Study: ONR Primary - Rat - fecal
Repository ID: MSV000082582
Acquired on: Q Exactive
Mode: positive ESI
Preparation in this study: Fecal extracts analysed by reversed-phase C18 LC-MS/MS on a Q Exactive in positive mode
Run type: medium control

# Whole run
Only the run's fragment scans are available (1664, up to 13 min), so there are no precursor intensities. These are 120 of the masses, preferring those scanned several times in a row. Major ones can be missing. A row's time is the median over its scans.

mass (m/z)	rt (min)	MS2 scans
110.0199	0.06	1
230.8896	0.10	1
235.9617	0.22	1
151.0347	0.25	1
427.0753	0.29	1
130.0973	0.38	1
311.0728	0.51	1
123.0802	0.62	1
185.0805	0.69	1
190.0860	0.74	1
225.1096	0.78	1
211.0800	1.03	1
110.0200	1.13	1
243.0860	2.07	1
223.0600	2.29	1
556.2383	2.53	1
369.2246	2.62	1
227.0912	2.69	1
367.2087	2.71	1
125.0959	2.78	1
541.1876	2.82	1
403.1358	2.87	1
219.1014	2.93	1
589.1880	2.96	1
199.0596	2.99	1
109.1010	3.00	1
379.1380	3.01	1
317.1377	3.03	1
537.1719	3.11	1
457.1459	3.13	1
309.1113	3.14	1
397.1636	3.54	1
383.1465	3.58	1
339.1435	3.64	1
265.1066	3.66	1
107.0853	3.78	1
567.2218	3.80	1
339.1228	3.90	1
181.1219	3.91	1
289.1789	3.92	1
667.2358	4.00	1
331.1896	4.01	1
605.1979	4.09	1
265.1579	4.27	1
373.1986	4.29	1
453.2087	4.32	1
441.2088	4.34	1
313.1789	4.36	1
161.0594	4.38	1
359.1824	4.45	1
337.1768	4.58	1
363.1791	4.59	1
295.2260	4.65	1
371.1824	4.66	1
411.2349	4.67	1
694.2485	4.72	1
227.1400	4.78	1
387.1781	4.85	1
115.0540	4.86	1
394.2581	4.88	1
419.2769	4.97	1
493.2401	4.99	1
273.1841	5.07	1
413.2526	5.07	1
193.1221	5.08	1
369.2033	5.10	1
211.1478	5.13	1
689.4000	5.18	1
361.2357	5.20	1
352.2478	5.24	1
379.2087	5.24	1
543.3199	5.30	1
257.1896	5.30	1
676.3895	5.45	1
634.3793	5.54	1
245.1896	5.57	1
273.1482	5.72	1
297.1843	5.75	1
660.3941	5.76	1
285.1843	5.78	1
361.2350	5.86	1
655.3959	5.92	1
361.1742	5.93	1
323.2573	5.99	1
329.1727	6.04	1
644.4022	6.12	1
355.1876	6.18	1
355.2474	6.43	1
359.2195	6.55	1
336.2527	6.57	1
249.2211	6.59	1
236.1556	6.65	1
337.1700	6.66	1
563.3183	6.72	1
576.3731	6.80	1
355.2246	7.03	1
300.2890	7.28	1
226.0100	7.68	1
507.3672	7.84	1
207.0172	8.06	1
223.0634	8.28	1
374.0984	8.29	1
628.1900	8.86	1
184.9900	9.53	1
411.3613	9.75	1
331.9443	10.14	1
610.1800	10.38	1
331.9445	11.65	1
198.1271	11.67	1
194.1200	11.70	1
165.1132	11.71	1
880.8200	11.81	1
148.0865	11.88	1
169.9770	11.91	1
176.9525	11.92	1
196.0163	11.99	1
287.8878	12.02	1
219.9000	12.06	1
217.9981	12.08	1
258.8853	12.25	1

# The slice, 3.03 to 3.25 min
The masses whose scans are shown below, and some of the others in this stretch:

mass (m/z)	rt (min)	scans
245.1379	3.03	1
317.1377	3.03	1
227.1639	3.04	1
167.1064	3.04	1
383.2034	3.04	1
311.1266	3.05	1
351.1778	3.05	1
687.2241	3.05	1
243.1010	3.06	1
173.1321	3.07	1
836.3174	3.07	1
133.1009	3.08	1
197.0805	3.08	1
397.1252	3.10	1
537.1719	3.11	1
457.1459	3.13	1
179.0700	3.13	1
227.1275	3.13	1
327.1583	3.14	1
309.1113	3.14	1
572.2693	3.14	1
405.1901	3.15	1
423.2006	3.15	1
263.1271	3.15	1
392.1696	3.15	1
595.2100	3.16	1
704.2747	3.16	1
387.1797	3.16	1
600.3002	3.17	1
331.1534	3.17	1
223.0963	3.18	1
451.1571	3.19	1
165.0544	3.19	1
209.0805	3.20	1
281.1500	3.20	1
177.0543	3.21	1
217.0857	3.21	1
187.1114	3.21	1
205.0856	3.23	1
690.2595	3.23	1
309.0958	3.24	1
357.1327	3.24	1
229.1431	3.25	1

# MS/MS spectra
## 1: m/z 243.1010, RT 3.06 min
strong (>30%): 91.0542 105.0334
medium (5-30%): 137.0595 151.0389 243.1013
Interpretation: Composition C15H15O3+; not identified further. Confidence 1.00.
Peak assignments:
m/z 243.1013 C15H15O3+ precursor
m/z 151.0389 C8H7O3+ (loss of C7H8)
m/z 137.0595 C8H9O2+
m/z 105.0334 C7H5O+
m/z 91.0542 C7H7+

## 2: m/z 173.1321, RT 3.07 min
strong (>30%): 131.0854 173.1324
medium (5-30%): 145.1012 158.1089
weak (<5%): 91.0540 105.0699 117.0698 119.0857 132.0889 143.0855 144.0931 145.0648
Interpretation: Composition C13H17+; not identified further. Confidence 1.00.
Peak assignments:
m/z 173.1324 C13H17+ precursor
m/z 158.1089 C12H14+•
m/z 145.1012 C11H13+ (loss of C2H4)
m/z 143.0855 C11H11+ (loss of C2H6)
m/z 131.0854 C10H11+ (loss of C3H6)
m/z 119.0857 C9H11+ (loss of C4H6)
m/z 117.0698 C9H9+ (loss of C4H8)
m/z 105.0699 C8H9+ (loss of C5H8)
m/z 91.0540 C7H7+ (loss of C6H10)

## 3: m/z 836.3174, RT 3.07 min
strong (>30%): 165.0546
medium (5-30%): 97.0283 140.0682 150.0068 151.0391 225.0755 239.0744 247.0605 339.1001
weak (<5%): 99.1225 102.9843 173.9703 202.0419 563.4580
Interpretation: C36H54NO21+; most likely C36H50O21 as [M+NH4]+. No structure assigned. Confidence 1.00. Class: Saccharolipids.
Peak assignments:
m/z 247.0605 C13H11O5+
m/z 225.0755 C11H13O5+
m/z 165.0546 C9H9O3+
m/z 151.0391 C8H7O3+
m/z 97.0283 C5H5O2+

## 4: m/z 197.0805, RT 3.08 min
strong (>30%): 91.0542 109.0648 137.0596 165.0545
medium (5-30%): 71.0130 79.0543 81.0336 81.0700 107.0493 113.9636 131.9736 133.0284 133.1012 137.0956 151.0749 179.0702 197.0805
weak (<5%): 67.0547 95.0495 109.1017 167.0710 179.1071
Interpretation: Composition C10H13O4+; not identified further. Confidence 1.00.
Peak assignments:
m/z 197.0805 C10H13O4+ precursor
m/z 179.0702 C10H11O3+ (loss of H2O)
m/z 167.0710 C9H11O3+ (loss of CH2O)
m/z 165.0545 C9H9O3+ (loss of CH4O)
m/z 151.0749 C9H11O2+ (loss of CH2O2)
m/z 137.0596 C8H9O2+ (loss of C2H4O2)
m/z 133.0284 C8H5O2+
m/z 109.1017 C8H13+ (loss of C2O4)
m/z 109.0648 C7H9O+ (loss of C3H4O3)
m/z 107.0493 C7H7O+ (loss of C3H6O3)
m/z 95.0495 C6H7O+
m/z 91.0542 C7H7+
m/z 81.0700 C6H9+
m/z 81.0336 C5H5O+
m/z 79.0543 C6H7+
m/z 71.0130 C3H3O2+
m/z 67.0547 C5H7+

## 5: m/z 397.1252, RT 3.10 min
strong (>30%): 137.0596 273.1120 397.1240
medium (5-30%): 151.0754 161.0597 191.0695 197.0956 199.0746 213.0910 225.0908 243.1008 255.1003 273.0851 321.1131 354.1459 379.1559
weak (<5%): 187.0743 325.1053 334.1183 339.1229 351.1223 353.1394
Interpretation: C20H22NaO7+; most likely C20H22O7 as [M+Na]+. No structure assigned. Confidence 0.92.
Peak assignments:
m/z 397.1240 C20H22NaO7+ precursor
m/z 339.1229 C20H19O5+
m/z 325.1053 C17H18NaO5+ (loss of C3H4O2)
m/z 321.1131 C20H17O4+
m/z 273.1120 C16H17O4+
m/z 243.1008 C15H15O3+
m/z 225.0908 C15H13O2+
m/z 213.0910 C14H13O2+
m/z 199.0746 C13H11O2+
m/z 197.0956 C14H13O+
m/z 191.0695 C11H11O3+
m/z 161.0597 C10H9O2+
m/z 151.0754 C9H11O2+
m/z 137.0596 C8H9O2+

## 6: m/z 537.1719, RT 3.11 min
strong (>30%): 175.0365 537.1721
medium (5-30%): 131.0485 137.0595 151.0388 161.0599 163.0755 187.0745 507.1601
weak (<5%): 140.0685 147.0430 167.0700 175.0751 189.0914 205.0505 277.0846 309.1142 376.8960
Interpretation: C27H30NaO10+; most likely C27H30O10 as [M+Na]+. No structure assigned. Confidence 0.86.
Peak assignments:
m/z 537.1721 C27H30NaO10+ precursor
m/z 189.0914 C12H13O2+
m/z 187.0745 C12H11O2+
m/z 175.0365 C8H8NaO3+
m/z 163.0755 C10H11O2+
m/z 161.0599 C10H9O2+
m/z 151.0388 C8H7O3+
m/z 137.0595 C8H9O2+
m/z 131.0485 C9H7O+
Candidates for C27H30O10 [M+Na]+, with the chance of each:
42% COc1cc(C(CO)C(=O)c2ccc(OC(CO)C(O)c3ccc(O)c(OC)c3)c(OC)c2)ccc1O
58% not listed

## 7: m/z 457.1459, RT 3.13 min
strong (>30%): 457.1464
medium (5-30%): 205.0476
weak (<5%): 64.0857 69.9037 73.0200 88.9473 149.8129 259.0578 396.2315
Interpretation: Best ion formula, uncertain: C22H26NaO9+. Confidence 0.51.
Peak assignments:
m/z 457.1464 C22H26NaO9+ precursor
m/z 259.0578 C12H12NaO5+
m/z 205.0476 C9H10NaO4+

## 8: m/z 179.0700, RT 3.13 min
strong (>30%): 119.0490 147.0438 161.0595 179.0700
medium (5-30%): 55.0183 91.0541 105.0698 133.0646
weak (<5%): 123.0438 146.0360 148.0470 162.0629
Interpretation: Putatively Coniferyl aldehyde (C10H10O3, [M+H]+): COc1cc(C=CC=O)ccc1O. Belongs to Phenols.
Peak assignments:
m/z 179.0700 C10H11O3+ precursor
m/z 161.0595 C10H9O2+ (loss of H2O)
m/z 147.0438 C9H7O2+ coumaroyl acylium
m/z 133.0646 C9H9O+ (loss of CH2O2)
m/z 123.0438 C7H7O2+ from *c1ccc(O)c(OC)c1
m/z 119.0490 C8H7O+ (loss of C2H4O2)
m/z 105.0698 C8H9+ (loss of C2H2O3)
m/z 91.0541 C7H7+ benzyl/tropylium
m/z 55.0183 C3H3O+

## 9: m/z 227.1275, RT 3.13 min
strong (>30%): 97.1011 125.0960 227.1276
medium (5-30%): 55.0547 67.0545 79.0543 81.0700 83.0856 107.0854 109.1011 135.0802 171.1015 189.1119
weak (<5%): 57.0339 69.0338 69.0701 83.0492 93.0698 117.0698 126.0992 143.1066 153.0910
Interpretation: Composition C12H19O4+; not identified further. May be an in-source fragment. Confidence 1.00.
Peak assignments:
m/z 227.1276 C12H19O4+ precursor
m/z 189.1119 C9H17O4+ (loss of C3H2)
m/z 171.1015 C9H15O3+ (loss of C3H4O)
m/z 153.0910 C9H13O2+ (loss of C3H6O2)
m/z 143.1066 C8H15O2+ (loss of C4H4O2)
m/z 135.0802 C9H11O+ (loss of C3H8O3)
m/z 125.0960 C8H13O+
m/z 109.1011 C8H13+
m/z 107.0854 C8H11+
m/z 97.1011 C7H13+
m/z 93.0698 C7H9+
m/z 83.0856 C6H11+
m/z 81.0700 C6H9+
m/z 79.0543 C6H7+
m/z 69.0701 C5H9+
m/z 69.0338 C4H5O+
m/z 67.0545 C5H7+
m/z 55.0547 C4H7+

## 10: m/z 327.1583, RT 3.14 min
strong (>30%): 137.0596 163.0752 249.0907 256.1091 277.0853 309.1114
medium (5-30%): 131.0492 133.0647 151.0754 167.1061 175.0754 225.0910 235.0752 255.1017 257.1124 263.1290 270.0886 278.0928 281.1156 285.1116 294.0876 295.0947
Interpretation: Composition C20H23O4+; not identified further. Confidence 1.00.
Peak assignments:
m/z 285.1116 C17H17O4+ (loss of C3H6)
m/z 270.0886 C16H14O4+•
m/z 256.1091 C16H16O3+•
m/z 255.1017 C16H15O3+ (loss of C4H8O)
m/z 249.0907 C17H13O2+
m/z 225.0910 C15H13O2+
m/z 175.0754 C11H11O2+
m/z 167.1061 C10H15O2+
m/z 163.0752 C10H11O2+
m/z 151.0754 C9H11O2+
m/z 137.0596 C8H9O2+
m/z 133.0647 C9H9O+
m/z 131.0492 C9H7O+

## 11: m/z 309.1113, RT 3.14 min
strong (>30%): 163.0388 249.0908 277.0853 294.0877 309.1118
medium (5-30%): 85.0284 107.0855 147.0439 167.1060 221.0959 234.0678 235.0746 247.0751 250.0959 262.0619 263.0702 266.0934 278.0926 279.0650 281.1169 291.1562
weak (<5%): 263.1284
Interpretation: Composition C19H17O4+; not identified further. May be an in-source fragment. Confidence 1.00.
Peak assignments:
m/z 309.1118 C19H17O4+ precursor
m/z 294.0877 C18H14O4+•
m/z 281.1169 C18H17O3+ (loss of CO)
m/z 279.0650 C17H11O4+ (loss of C2H6)
m/z 277.0853 C18H13O3+ (loss of CH4O)
m/z 266.0934 C17H14O3+•
m/z 263.0702 C17H11O3+ (loss of C2H6O)
m/z 262.0619 C17H10O3+•
m/z 249.0908 C17H13O2+ (loss of C2H4O2)
m/z 247.0751 C17H11O2+ (loss of C2H6O2)
m/z 235.0746 C16H11O2+ (loss of C3H6O2)
m/z 234.0678 C16H10O2+•
m/z 221.0959 C16H13O+ (loss of C3H4O3)
m/z 163.0388 C9H7O3+
m/z 147.0439 C9H7O2+
m/z 107.0855 C8H11+
m/z 85.0284 C4H5O2+

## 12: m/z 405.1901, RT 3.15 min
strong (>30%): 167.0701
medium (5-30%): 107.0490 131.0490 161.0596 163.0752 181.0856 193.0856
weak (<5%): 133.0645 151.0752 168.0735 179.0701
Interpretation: Composition C22H29O7+; not identified further. Confidence 1.00.
Peak assignments:
m/z 193.0856 C11H13O3+
m/z 181.0856 C10H13O3+
m/z 167.0701 C9H11O3+
m/z 163.0752 C10H11O2+
m/z 161.0596 C10H9O2+
m/z 133.0645 C9H9O+
m/z 131.0490 C9H7O+
m/z 107.0490 C7H7O+

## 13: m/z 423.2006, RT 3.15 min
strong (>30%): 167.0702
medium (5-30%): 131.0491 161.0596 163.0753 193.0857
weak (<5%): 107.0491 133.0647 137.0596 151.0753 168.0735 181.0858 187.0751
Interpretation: Tentatively 5,5'-Dimethoxysecoisolariciresinol, COc1cc(CC(CO)C(CO)Cc2cc(OC)c(O)c(OC)c2)cc(OC)c1O (C22H30O8, [M+H]+). Confidence 0.56. Class: Dibenzylbutane lignans.
Peak assignments:
m/z 193.0857 C11H13O3+
m/z 181.0858 C10H13O3+
m/z 167.0702 C9H11O3+
m/z 163.0753 C10H11O2+
m/z 161.0596 C10H9O2+
m/z 131.0491 C9H7O+
m/z 107.0491 C7H7O+
Candidates for C22H30O8 [M+H]+, with the chance of each:
56% 5,5'-Dimethoxysecoisolariciresinol, COc1cc(CC(CO)C(CO)Cc2cc(OC)c(O)c(OC)c2)cc(OC)c1O
4% COc1cc(CC(O)C(O)CC(O)CCc2cc(OC)c(O)c(OC)c2)ccc1O
40% not listed

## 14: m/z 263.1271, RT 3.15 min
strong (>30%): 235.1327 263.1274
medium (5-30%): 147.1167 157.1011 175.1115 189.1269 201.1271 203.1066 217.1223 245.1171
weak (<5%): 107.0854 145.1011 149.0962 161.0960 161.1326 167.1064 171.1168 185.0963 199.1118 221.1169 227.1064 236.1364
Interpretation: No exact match. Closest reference: Terrecyclic Acid, C=C1C(=O)CC2C3CCC(C(=O)O)C12CC3(C)C ([M+H]+ 249.1485), shifted by +13.9793 (+O -H2). Ion C15H19O4+, neutral C15H18O4. Treat the relationship as a lead only.
Peak assignments:
m/z 263.1274 C15H19O4+ precursor
m/z 245.1171 C15H17O3+ (loss of H2O)
m/z 235.1327 C14H19O3+ (loss of CO)
m/z 227.1064 C15H15O2+ (loss of 2 H2O)
m/z 221.1169 C13H17O3+ (loss of C2H2O)
m/z 217.1223 C14H17O2+ (loss of CH2O2)
m/z 203.1066 C13H15O2+ (loss of C2H4O2)
m/z 201.1271 C14H17O+ (loss of CH2O3)
m/z 199.1118 C14H15O+ (loss of CH2O2 + H2O)
m/z 189.1269 C13H17O+ (loss of C2H2O3)
m/z 185.0963 C13H13O+ (loss of C2H6O3)
m/z 175.1115 C12H15O+ (loss of C3H4O3)
m/z 171.1168 C13H15+ (loss of C2H4O4)
m/z 161.1326 C12H17+
m/z 161.0960 C11H13O+
m/z 157.1011 C12H13+
m/z 149.0962 C10H13O+
m/z 147.1167 C11H15+
m/z 145.1011 C11H13+
m/z 107.0854 C8H11+

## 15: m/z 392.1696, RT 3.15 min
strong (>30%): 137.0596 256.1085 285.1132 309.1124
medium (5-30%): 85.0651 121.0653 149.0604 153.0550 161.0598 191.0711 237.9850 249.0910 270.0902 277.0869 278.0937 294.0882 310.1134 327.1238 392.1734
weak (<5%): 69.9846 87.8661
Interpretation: Appears at about the same time as scan 5, and together they fit one molecule, C20H22O7, as [M+Na]+ there and [M+NH4]+ here. So this ion is probably C20H26NO7+.
Peak assignments:
m/z 392.1734 C20H26NO7+ precursor
m/z 327.1238 C19H19O5+
m/z 309.1124 C19H17O4+
m/z 278.0937 C18H14O3+•
m/z 256.1085 C16H16O3+•
m/z 249.0910 C17H13O2+
m/z 191.0711 C11H11O3+
m/z 161.0598 C10H9O2+
m/z 153.0550 C8H9O3+
m/z 149.0604 C9H9O2+
m/z 137.0596 C8H9O2+
m/z 121.0653 C8H9O+
m/z 85.0651 C5H9O+

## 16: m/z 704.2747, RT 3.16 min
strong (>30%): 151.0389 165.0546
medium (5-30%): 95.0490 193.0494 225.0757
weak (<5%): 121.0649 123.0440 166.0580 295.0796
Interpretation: [M+NH4]+ of Nuezhenide (C31H42O17); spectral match. CC=C1C(OC2OC(CO)C(O)C(O)C2O)OC=C(C(=O)OC)C1CC(=O)OCC1OC(OCCc2ccc(O)cc2)C(O)C(O)C1O Stereochemistry is not determined. Class: Lipids and lipid-like molecules > Saccharolipids.
Peak assignments:
m/z 225.0757 C11H13O5+
m/z 193.0494 C10H9O4+
m/z 165.0546 C9H9O3+
m/z 151.0389 C8H7O3+
m/z 123.0440 C7H7O2+
m/z 121.0649 C8H9O+
m/z 95.0490 C6H7O+

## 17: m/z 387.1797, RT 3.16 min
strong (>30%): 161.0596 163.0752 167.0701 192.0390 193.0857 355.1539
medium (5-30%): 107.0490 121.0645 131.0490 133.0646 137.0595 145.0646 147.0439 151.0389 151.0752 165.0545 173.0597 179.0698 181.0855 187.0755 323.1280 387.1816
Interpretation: Composition C22H27O6+; not identified further. Confidence 0.95.
Peak assignments:
m/z 387.1816 C22H27O6+ precursor
m/z 355.1539 C21H23O5+ (loss of CH4O)
m/z 323.1280 C20H19O4+
m/z 193.0857 C11H13O3+
m/z 187.0755 C12H11O2+
m/z 181.0855 C10H13O3+
m/z 179.0698 C10H11O3+
m/z 173.0597 C11H9O2+
m/z 167.0701 C9H11O3+
m/z 165.0545 C9H9O3+
m/z 163.0752 C10H11O2+
m/z 161.0596 C10H9O2+
m/z 151.0752 C9H11O2+
m/z 151.0389 C8H7O3+
m/z 147.0439 C9H7O2+
m/z 145.0646 C10H9O+
m/z 137.0595 C8H9O2+
m/z 133.0646 C9H9O+
m/z 131.0490 C9H7O+
m/z 121.0645 C8H9O+
m/z 107.0490 C7H7O+

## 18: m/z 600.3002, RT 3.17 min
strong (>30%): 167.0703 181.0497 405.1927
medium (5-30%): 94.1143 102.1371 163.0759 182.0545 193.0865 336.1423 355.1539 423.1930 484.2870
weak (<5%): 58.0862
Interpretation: C29H46NO12+; most likely C29H42O12 as [M+NH4]+. No structure assigned. Confidence 0.94.
Peak assignments:
m/z 193.0865 C11H13O3+
m/z 181.0497 C9H9O4+
m/z 167.0703 C9H11O3+
m/z 163.0759 C10H11O2+

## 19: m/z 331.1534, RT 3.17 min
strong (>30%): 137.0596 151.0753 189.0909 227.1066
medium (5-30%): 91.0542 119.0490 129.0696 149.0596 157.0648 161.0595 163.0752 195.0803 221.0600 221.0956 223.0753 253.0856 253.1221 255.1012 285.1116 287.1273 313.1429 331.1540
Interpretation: Composition C19H23O5+; not identified further. Confidence 1.00.
Peak assignments:
m/z 331.1540 C19H23O5+ precursor
m/z 313.1429 C19H21O4+ (loss of H2O)
m/z 287.1273 C17H19O4+ (loss of C2H4O)
m/z 285.1116 C17H17O4+ (loss of C2H6O)
m/z 255.1012 C16H15O3+ (loss of C3H8O2)
m/z 253.1221 C17H17O2+ (loss of C2H6O3)
m/z 253.0856 C16H13O3+
m/z 227.1066 C15H15O2+
m/z 221.0956 C16H13O+
m/z 195.0803 C14H11O+
m/z 189.0909 C12H13O2+
m/z 163.0752 C10H11O2+
m/z 161.0595 C10H9O2+
m/z 157.0648 C11H9O+
m/z 151.0753 C9H11O2+
m/z 149.0596 C9H9O2+
m/z 137.0596 C8H9O2+
m/z 129.0696 C10H9+
m/z 119.0490 C8H7O+
m/z 91.0542 C7H7+

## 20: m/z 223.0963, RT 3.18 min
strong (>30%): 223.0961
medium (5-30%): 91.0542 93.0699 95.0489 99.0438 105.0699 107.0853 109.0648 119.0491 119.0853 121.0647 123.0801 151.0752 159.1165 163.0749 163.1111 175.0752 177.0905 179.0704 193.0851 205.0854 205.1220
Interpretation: C12H15O4+; most likely C12H14O4 as [M+H]+. No structure assigned. Confidence 0.73.
Peak assignments:
m/z 223.0961 C12H15O4+ precursor
m/z 205.0854 C12H13O3+ (loss of H2O)
m/z 193.0851 C11H13O3+ (loss of CH2O)
m/z 179.0704 C10H11O3+ (loss of C2H4O)
m/z 177.0905 C11H13O2+ (loss of CH2O2)
m/z 175.0752 C11H11O2+ (loss of CH4O2)
m/z 163.0749 C10H11O2+ (loss of C2H4O2)
m/z 151.0752 C9H11O2+ (loss of C3H4O2)
m/z 123.0801 C8H11O+
m/z 121.0647 C8H9O+
m/z 119.0853 C9H11+
m/z 119.0491 C8H7O+
m/z 109.0648 C7H9O+
m/z 107.0853 C8H11+
m/z 105.0699 C8H9+
m/z 99.0438 C5H7O2+
m/z 95.0489 C6H7O+
m/z 93.0699 C7H9+
m/z 91.0542 C7H7+

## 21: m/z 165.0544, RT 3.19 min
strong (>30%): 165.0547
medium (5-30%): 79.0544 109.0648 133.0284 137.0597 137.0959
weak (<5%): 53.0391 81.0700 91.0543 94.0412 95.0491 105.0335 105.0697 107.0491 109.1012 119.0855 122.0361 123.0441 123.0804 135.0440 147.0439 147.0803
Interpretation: Composition C9H9O3+; not identified further. Confidence 1.00.
Peak assignments:
m/z 165.0547 C9H9O3+ precursor
m/z 147.0439 C9H7O2+ (loss of H2O)
m/z 137.0597 C8H9O2+ (loss of CO)
m/z 135.0440 C8H7O2+ (loss of CH2O)
m/z 133.0284 C8H5O2+ (loss of CH4O)
m/z 123.0441 C7H7O2+ (loss of C2H2O)
m/z 109.0648 C7H9O+ (loss of C2O2)
m/z 107.0491 C7H7O+ (loss of C2H2O2)
m/z 105.0335 C7H5O+ (loss of C2H4O2)
m/z 95.0491 C6H7O+ (loss of C3H2O2)
m/z 91.0543 C7H7+ (loss of C2H2O3)
m/z 81.0700 C6H9+ (loss of C3O3)
m/z 79.0544 C6H7+ (loss of C3H2O3)
m/z 53.0391 C4H5+

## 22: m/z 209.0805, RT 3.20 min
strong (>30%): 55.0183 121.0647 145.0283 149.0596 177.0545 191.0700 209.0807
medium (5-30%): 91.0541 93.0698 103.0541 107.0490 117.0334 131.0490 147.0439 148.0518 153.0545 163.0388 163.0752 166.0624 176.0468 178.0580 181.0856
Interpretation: [M+H]+ of Sinapaldehyde (C11H12O4); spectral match. COc1cc(C=CC=O)cc(OC)c1O.
Peak assignments:
m/z 209.0807 C11H13O4+ precursor
m/z 191.0700 C11H11O3+ (loss of H2O)
m/z 177.0545 C10H9O3+ feruloyl acylium
m/z 153.0545 C8H9O3+ from *c1cc(OC)c(O)c(OC)c1
m/z 149.0596 C9H9O2+ (loss of C2H4O2)
m/z 147.0439 C9H7O2+ coumaroyl acylium
m/z 145.0283 C9H5O2+
m/z 131.0490 C9H7O+ (loss of C2H6O3)
m/z 121.0647 C8H9O+ (loss of C3H4O3)
m/z 117.0334 C8H5O+ (loss of C3H8O3)
m/z 107.0490 C7H7O+
m/z 103.0541 C8H7+
m/z 93.0698 C7H9+
m/z 91.0541 C7H7+ benzyl/tropylium
m/z 55.0183 C3H3O+

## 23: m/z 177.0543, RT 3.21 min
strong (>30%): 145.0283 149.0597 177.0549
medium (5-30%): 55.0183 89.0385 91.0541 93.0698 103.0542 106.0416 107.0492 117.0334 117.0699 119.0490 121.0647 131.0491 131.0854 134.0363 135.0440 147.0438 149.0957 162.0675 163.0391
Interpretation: Composition C10H9O3+; not identified further. May be an in-source fragment. Confidence 1.00.
Peak assignments:
m/z 177.0549 C10H9O3+ precursor
m/z 163.0391 C9H7O3+ (loss of CH2)
m/z 149.0597 C9H9O2+ (loss of CO)
m/z 147.0438 C9H7O2+ (loss of CH2O)
m/z 145.0283 C9H5O2+ (loss of CH4O)
m/z 135.0440 C8H7O2+ (loss of C2H2O)
m/z 134.0363 C8H6O2+•
m/z 131.0491 C9H7O+ (loss of CH2O2)
m/z 121.0647 C8H9O+ (loss of C2O2)
m/z 119.0490 C8H7O+ (loss of C2H2O2)
m/z 117.0334 C8H5O+ (loss of C2H4O2)
m/z 107.0492 C7H7O+ (loss of C3H2O2)
m/z 106.0416 C7H6O+•
m/z 103.0542 C8H7+ (loss of C2H2O3)
m/z 93.0698 C7H9+ (loss of C3O3)
m/z 91.0541 C7H7+ (loss of C3H2O3)
m/z 89.0385 C7H5+ (loss of C3H4O3)
m/z 55.0183 C3H3O+

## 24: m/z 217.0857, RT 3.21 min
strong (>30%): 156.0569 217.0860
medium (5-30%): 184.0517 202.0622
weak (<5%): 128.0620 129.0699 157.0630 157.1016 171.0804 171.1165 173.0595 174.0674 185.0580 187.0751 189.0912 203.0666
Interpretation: Composition C13H13O3+; not identified further. Confidence 1.00.
Peak assignments:
m/z 217.0860 C13H13O3+ precursor
m/z 202.0622 C12H10O3+•
m/z 189.0912 C12H13O2+ (loss of CO)
m/z 187.0751 C12H11O2+ (loss of CH2O)
m/z 184.0517 C12H8O2+•
m/z 173.0595 C11H9O2+ (loss of C2H4O)
m/z 156.0569 C11H8O+•

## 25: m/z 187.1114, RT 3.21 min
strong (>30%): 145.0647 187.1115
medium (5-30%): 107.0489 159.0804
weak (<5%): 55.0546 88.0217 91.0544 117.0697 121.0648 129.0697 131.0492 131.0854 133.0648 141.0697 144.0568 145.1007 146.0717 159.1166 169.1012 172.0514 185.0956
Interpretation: Composition C13H15O+; not identified further. Confidence 0.99.
Peak assignments:
m/z 187.1115 C13H15O+ precursor
m/z 169.1012 C13H13+ (loss of H2O)
m/z 159.1166 C12H15+ (loss of CO)
m/z 159.0804 C11H11O+ (loss of C2H4)
m/z 145.1007 C11H13+ (loss of C2H2O)
m/z 145.0647 C10H9O+ (loss of C3H6)
m/z 141.0697 C11H9+ (loss of C2H6O)
m/z 133.0648 C9H9O+ (loss of C4H6)
m/z 131.0854 C10H11+ (loss of C3H4O)
m/z 131.0492 C9H7O+ (loss of C4H8)
m/z 129.0697 C10H9+ (loss of C3H6O)
m/z 121.0648 C8H9O+ (loss of C5H6)
m/z 117.0697 C9H9+ (loss of C4H6O)
m/z 107.0489 C7H7O+ (loss of C6H8)
m/z 91.0544 C7H7+ (loss of C6H8O)
m/z 55.0546 C4H7+

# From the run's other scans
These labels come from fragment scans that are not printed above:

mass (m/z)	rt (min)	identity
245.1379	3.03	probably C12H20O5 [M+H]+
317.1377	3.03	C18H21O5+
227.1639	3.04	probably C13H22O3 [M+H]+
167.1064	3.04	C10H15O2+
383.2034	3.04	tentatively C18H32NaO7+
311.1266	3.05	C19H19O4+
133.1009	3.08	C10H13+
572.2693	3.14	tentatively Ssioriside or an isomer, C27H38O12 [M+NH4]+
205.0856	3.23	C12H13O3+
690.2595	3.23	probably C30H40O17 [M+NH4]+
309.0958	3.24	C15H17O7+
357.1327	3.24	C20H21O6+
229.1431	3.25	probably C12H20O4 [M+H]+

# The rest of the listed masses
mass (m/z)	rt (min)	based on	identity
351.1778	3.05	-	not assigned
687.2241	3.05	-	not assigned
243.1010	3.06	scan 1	C15H15O3+
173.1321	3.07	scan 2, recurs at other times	C13H17+ (perhaps background, or a peak's tail)
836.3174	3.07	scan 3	probably C36H50O21 [M+NH4]+
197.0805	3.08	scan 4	C10H13O4+
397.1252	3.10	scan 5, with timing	probably [M+Na]+ of the molecule that gives 392.1696 (C20H22O7)
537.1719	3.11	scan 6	probably C27H30O10 [M+Na]+
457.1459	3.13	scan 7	tentatively C22H26NaO9+
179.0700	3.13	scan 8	putatively Coniferyl aldehyde, C10H10O3 [M+H]+
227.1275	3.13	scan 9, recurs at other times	C12H19O4+ (perhaps background, or a peak's tail)
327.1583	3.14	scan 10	C20H23O4+
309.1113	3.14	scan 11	C19H17O4+
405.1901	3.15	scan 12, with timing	probably [M+H-H2O]+ of the molecule that gives 423.2006 (tentatively 5,5'-Dimethoxysecoisolariciresinol)
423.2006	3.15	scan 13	tentatively 5,5'-Dimethoxysecoisolariciresinol, C22H30O8 [M+H]+
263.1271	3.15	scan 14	probably C15H18O4 [M+H]+
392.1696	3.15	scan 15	probably C20H22O7 [M+NH4]+
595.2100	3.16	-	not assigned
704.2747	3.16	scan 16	putatively Nuezhenide or an isomer, C31H42O17 [M+NH4]+
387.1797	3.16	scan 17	C22H27O6+
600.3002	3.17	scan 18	probably C29H42O12 [M+NH4]+
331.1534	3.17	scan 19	C19H23O5+
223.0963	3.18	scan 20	probably C12H14O4 [M+H]+
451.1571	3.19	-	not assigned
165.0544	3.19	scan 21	C9H9O3+
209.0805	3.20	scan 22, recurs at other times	putatively Sinapaldehyde, C11H12O4 [M+H]+ (perhaps background, or a peak's tail)
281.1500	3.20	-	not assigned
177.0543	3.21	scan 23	C10H9O3+
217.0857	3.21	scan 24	C13H13O3+
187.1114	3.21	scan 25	C13H15O+

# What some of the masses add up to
- At 3.15 min, 2 masses probably come from one molecule, tentatively 5,5'-Dimethoxysecoisolariciresinol (C22H30O8): 423.2006 [M+H]+ and 405.1901 [M+H-H2O]+.
- At 3.15 min, 2 masses probably come from one molecule, C20H22O7: 392.1696 [M+NH4]+ and 397.1252 [M+Na]+.